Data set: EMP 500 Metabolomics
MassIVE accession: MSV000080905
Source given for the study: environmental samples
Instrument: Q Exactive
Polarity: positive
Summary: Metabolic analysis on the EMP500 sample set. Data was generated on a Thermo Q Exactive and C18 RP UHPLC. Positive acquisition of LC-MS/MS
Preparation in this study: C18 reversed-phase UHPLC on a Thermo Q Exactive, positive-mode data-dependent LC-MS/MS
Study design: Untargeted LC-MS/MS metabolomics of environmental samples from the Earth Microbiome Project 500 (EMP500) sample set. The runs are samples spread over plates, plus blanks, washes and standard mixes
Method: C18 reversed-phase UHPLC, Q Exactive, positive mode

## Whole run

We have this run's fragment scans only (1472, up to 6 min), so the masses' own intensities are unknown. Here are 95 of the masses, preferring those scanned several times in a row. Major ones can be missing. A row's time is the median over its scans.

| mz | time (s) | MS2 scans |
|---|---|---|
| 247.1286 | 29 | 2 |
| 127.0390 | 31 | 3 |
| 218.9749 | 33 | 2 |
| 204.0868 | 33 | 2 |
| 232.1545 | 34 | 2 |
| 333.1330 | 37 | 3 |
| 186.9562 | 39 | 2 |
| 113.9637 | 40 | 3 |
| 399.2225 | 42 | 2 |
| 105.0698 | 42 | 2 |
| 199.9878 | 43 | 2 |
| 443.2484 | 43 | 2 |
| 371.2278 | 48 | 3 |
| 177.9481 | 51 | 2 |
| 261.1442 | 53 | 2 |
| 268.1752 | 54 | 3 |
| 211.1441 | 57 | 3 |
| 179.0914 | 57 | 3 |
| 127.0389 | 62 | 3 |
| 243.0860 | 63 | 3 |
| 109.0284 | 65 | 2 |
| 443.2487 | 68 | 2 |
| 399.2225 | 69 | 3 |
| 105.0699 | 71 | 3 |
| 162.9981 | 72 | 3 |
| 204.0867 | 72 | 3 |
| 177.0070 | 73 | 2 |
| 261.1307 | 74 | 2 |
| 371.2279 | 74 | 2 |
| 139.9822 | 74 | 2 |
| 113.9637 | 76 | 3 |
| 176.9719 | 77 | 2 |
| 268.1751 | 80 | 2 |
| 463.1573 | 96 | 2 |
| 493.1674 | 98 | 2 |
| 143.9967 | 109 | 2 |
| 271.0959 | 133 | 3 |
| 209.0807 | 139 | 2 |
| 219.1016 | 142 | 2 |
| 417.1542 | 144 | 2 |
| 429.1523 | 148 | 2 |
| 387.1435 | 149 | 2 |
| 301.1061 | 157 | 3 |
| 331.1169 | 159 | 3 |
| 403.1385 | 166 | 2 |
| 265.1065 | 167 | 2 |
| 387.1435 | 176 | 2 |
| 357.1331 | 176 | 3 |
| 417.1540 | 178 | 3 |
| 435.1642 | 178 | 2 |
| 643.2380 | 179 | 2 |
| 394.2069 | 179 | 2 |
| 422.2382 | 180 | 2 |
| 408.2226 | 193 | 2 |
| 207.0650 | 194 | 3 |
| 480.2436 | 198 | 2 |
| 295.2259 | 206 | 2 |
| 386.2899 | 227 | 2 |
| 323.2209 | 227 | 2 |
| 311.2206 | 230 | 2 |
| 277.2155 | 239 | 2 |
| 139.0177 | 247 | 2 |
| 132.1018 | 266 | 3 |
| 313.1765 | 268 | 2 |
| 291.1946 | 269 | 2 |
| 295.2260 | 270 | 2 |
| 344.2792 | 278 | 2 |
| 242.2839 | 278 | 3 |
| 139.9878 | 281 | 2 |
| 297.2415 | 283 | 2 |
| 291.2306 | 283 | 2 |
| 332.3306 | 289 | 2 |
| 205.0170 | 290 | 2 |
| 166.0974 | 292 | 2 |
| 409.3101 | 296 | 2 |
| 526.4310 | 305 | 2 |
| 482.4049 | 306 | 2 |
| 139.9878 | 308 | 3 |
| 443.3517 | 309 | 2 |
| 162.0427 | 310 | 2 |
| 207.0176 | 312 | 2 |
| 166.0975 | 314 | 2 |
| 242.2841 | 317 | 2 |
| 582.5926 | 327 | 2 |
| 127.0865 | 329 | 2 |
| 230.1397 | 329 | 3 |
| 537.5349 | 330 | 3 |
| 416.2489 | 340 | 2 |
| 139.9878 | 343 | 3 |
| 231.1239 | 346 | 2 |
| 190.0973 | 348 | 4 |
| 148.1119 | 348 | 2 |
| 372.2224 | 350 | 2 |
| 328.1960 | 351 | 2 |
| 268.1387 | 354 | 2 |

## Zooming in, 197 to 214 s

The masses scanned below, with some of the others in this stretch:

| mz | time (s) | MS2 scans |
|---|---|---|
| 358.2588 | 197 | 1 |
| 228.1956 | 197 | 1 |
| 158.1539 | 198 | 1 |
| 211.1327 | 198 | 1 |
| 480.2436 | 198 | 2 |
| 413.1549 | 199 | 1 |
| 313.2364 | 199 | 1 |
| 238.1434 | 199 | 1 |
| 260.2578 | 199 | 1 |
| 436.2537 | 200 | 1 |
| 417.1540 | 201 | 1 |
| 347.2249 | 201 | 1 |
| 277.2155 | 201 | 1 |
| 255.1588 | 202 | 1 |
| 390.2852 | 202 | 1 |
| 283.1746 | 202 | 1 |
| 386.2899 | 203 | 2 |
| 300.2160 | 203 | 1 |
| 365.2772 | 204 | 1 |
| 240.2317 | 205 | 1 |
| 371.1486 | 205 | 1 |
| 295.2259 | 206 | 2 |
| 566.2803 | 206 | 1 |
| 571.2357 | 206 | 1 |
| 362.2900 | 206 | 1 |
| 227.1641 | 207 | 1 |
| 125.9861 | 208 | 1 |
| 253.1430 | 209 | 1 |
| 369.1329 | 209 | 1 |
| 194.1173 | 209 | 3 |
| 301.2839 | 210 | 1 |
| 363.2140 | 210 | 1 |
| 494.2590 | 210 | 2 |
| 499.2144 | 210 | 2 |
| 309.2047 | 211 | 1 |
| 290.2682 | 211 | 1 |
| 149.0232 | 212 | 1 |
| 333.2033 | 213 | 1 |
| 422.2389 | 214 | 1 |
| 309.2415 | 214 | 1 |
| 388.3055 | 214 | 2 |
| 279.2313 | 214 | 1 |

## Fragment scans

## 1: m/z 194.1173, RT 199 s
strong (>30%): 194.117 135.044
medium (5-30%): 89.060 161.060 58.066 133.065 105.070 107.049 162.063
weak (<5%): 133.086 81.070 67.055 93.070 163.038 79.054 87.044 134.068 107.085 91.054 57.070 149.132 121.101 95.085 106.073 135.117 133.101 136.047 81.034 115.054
The ion is C11H16NO2+. (p = 1.00).
Ranked candidates for C11H16NO2 [M]+: (4-carboxyphenyl)methyl-trimethylazanium, C[N+](C)(C)Cc1ccc(C(=O)O)cc1, p=15% | something else, p=85%

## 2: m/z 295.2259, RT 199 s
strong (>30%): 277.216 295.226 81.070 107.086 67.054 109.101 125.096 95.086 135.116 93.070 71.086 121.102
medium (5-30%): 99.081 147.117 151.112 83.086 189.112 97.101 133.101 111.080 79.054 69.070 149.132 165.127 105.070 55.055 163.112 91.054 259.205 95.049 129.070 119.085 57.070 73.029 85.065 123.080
The ion is C18H31O3+. (p = 1.00)

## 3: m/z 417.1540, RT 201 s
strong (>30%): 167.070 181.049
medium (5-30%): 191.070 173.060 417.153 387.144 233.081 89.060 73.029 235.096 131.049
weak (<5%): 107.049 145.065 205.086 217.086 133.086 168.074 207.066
Mass differences fit CH2O to 387.144. [M+H-H2O]+ of C22H26O9; best candidate, uncertain: Ciwujiatone, COc1cc(C(=O)C2COC(c3cc(OC)c(O)c(OC)c3)C2CO)cc(OC)c1O. (p = 0.59). Likely class: Furanoid lignans.
Ranked candidates for C22H26O9 [M+H-H2O]+: Ciwujiatone, COc1cc(C(=O)C2COC(c3cc(OC)c(O)c(OC)c3)C2CO)cc(OC)c1O, p=59% | COc1cc(C2OCC3C2COC3(O)c2cc(OC)c(O)c(OC)c2)cc(OC)c1O (in silico), p=3% | something else, p=38%

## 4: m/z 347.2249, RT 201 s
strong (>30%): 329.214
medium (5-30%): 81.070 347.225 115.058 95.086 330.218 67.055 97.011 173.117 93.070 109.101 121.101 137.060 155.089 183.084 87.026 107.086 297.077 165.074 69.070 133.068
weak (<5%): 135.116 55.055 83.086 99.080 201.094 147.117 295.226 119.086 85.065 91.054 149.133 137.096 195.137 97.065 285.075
Mass differences fit H2O to 329.214. Ion formula probably C18H35O4S+. (p = 0.59)

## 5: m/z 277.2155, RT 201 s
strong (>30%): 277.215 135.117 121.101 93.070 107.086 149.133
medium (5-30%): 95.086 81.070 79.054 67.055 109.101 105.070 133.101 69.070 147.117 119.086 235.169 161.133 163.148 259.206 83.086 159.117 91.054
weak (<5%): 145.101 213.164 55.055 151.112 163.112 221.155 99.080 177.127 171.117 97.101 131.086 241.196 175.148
The ion is C18H29O2+. (p = 1.00) Likely class: Fatty Acyls.

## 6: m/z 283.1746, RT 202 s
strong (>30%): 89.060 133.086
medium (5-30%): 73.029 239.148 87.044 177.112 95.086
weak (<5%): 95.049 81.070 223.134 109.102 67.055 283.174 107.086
[M+H]+ of C12H26O7. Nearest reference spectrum Hexaethylene glycol, OCCOCCOCCOCCOCCOCCO; the fit is partial, so an isomer is as likely.

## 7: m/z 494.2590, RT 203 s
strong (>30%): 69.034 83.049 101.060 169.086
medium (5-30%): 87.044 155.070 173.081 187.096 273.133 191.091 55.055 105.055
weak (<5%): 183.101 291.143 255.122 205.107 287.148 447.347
Ion C22H40NO11+, likely [M+NH4]+ of C22H36O11; structure open. (p = 0.99) Likely class: Carboxylic acids and derivatives.

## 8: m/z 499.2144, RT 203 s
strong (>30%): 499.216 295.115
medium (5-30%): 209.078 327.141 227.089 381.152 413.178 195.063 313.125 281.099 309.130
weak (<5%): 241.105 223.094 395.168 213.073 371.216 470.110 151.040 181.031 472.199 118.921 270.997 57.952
Appears at about the same time as scan 7, and the two masses fit one molecule, C22H36O11, as [M+NH4]+ there and [M+Na]+ here. So this ion is probably C22H36NaO11+.

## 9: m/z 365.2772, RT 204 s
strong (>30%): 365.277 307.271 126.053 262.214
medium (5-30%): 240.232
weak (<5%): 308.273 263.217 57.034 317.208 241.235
Lauramidopropyl betaine, CCCCCCCCCCCC(=O)NCCC[N+](C)(C)CC(=O)[O-] or a close isomer (C19H38N2O3, [M+Na]+). (p = 0.94)

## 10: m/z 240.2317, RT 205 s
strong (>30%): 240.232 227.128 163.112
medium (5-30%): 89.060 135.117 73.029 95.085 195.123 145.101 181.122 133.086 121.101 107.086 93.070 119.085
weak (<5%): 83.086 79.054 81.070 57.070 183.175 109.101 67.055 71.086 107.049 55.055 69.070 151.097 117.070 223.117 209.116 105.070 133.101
Ion formula probably C15H30NO+. Another ion of the same compound would help confirm this. Much of the strong signal is not assigned to this ion.

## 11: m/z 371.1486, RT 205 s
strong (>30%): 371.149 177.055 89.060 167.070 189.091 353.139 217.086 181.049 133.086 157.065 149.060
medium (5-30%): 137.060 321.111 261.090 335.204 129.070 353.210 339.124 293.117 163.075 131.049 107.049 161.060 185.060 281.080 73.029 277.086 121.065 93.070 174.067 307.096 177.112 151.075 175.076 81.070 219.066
The ion is C21H23O6+. (p = 1.00)

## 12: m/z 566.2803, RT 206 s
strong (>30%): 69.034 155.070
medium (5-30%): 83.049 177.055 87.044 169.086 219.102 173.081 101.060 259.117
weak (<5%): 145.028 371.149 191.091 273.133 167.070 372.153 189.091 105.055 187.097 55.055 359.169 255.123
Ion C25H44NO13+, likely [M+NH4]+ of C25H40O13; structure open. (p = 0.93). Likely class: Carboxylic acids and derivatives.
Ranked candidates for C25H40O13 [M+NH4]+: COC(=O)CC(C)OC(=O)CC(C)OC(=O)CC(C)OC(=O)CC(C)OC(=O)CC(C)OC(=O)CC(C)O (in silico), p=20% | something else, p=80%

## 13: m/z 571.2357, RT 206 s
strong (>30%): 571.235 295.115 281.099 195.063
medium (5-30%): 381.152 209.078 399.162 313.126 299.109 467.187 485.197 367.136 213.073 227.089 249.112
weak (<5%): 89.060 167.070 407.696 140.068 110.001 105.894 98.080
Comes out with scan 12, and together they fit one molecule, C25H40O13, as [M+NH4]+ there and [M+Na]+ here. The ion is then C25H40NaO13+.
Ranked candidates for C25H40O13 [M+Na]+: COC(=O)CC(C)OC(=O)CC(C)OC(=O)CC(C)OC(=O)CC(C)OC(=O)CC(C)OC(=O)CC(C)O (in silico), p=8% | CCC(O)C(=O)OC(CC)C(=O)OC(CC)C(=O)OC(CC)C(=O)OC(CC)C(=O)OC(CC)C(=O)OC, p=5% | something else, p=87%

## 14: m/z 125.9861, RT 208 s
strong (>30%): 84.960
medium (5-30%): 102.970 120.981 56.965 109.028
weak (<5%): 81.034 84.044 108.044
Likely calcium adduct ion: CaC3H4NO2+. (p = 0.65)

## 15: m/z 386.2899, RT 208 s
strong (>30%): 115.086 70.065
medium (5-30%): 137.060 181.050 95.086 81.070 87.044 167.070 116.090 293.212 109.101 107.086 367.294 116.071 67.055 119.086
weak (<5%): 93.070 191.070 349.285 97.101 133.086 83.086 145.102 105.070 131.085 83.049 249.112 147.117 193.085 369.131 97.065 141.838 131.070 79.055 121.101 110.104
Ion formula probably C21H40NO5+. This scan alone may not settle the call. (p = 0.84)

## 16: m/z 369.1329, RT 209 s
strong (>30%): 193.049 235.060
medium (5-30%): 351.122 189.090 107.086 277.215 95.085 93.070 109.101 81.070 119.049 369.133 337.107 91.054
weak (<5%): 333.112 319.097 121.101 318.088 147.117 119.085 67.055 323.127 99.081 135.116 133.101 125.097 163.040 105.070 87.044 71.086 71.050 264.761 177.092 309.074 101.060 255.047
Mass differences fit H2O to 351.122. Ion C21H21O6+, likely [M+H]+ of C21H20O6; structure open. (p = 0.90).
Ranked candidates for C21H20O6 [M+H]+: Primarolide A, COc1c(C)cc2c(c1O)C(=O)OC2c1c(O)ccc2c1OC(C)(C)C=C2, p=6% | massarinin A, COc1c(C)cc(O)c(C(=O)c2c(O)ccc3c2OC(C)(C)C=C3)c1C=O, p=5% | something else, p=89%

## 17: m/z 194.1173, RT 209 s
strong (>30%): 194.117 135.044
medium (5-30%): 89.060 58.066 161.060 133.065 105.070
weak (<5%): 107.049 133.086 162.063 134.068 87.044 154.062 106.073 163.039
The ion is C11H16NO2+. (p = 0.99).
Ranked candidates: (3-carboxyphenyl)methyl-trimethylazanium, C[N+](C)(C)Cc1cccc(C(=O)O)c1 as [M]+, p=22% | (4-carboxyphenyl)methyl-trimethylazanium, C[N+](C)(C)Cc1ccc(C(=O)O)cc1 as [M]+, p=17% | 1,3-Benzodioxolylbutanamine, CCC(N)Cc1ccc2c(c1)OCO2 as [M+H]+, p=11% | C[N+](C)(C)CC(=O)c1ccc(O)cc1 as [M]+ (in silico), p=3% | something else, p=47%

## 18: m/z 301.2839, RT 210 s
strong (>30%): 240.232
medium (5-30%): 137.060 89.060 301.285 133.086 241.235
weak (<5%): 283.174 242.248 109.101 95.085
Ion formula probably C17H37N2O2+. (p = 0.58).
Ranked candidates for C17H36N2O2 [M+H]+: lauramidopropyl dimethylamine oxide, CCCCCCCCCCCC(=O)NCCC[N+](C)(C)[O-], p=32% | something else, p=68%

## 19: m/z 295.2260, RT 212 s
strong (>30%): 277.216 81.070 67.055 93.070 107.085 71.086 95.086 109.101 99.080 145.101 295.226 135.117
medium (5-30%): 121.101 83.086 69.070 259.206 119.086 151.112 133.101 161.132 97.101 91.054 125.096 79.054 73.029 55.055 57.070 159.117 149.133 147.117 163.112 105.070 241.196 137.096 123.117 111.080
The ion is C18H31O3+. (p = 1.00)

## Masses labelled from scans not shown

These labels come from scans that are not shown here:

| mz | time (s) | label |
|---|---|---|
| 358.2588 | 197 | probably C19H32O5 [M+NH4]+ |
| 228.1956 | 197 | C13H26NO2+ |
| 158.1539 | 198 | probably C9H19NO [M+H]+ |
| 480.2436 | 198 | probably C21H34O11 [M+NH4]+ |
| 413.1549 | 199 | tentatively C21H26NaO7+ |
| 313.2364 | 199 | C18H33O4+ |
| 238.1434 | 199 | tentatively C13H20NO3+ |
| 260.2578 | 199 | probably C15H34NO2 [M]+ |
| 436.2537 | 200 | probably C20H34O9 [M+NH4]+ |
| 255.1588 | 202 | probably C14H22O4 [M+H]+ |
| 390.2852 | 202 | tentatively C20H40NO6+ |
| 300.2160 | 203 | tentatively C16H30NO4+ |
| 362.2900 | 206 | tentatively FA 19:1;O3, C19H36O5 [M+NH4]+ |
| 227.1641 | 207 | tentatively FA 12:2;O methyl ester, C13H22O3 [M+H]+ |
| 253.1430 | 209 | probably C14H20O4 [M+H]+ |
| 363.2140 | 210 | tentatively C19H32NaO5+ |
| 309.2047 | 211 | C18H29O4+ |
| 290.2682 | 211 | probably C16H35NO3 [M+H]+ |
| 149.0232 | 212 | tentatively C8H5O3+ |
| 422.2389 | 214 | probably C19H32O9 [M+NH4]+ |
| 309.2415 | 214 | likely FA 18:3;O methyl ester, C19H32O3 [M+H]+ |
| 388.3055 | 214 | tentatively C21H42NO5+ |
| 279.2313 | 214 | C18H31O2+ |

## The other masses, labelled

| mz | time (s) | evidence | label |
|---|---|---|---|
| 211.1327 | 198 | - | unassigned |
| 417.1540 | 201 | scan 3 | tentatively Ciwujiatone, C22H26O9 [M+H-H2O]+ |
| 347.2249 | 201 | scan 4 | tentatively C18H35O4S+ |
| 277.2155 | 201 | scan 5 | C18H29O2+ |
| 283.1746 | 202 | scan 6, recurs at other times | tentatively Hexaethylene glycol or an isomer, C12H26O7 [M+H]+, usually a lab contaminant (perhaps background, or a peak's tail) |
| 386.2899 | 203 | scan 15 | tentatively C21H40NO5+ |
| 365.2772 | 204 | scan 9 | Lauramidopropyl betaine or an isomer, C19H38N2O3 [M+Na]+, usually a lab contaminant |
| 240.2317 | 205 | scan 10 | tentatively C15H30NO+ (the spectrum may be mixed) |
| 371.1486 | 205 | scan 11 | C21H23O6+ |
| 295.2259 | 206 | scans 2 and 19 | C18H31O3+ |
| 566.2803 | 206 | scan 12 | probably C25H40O13 [M+NH4]+ |
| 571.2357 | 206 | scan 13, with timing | probably [M+Na]+ of the molecule that gives 566.2803 (C25H40O13) |
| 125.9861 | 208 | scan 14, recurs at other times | probably a calcium adduct ion (perhaps background, or a peak's tail) |
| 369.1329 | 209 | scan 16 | probably C21H20O6 [M+H]+ |
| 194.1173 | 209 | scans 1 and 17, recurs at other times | C11H16NO2+ (perhaps background, or a peak's tail) |
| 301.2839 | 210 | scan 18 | tentatively C17H37N2O2+ |
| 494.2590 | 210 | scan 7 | probably C22H36O11 [M+NH4]+ |
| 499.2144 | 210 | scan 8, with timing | probably [M+Na]+ of the molecule that gives 494.2590 (C22H36O11) |
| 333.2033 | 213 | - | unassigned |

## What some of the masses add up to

- At 206 s, 2 masses probably come from one molecule, C25H40O13: 566.2803 [M+NH4]+ and 571.2357 [M+Na]+.
- At 210 s, 2 masses probably come from one molecule, C22H36O11: 494.2590 [M+NH4]+ and 499.2144 [M+Na]+.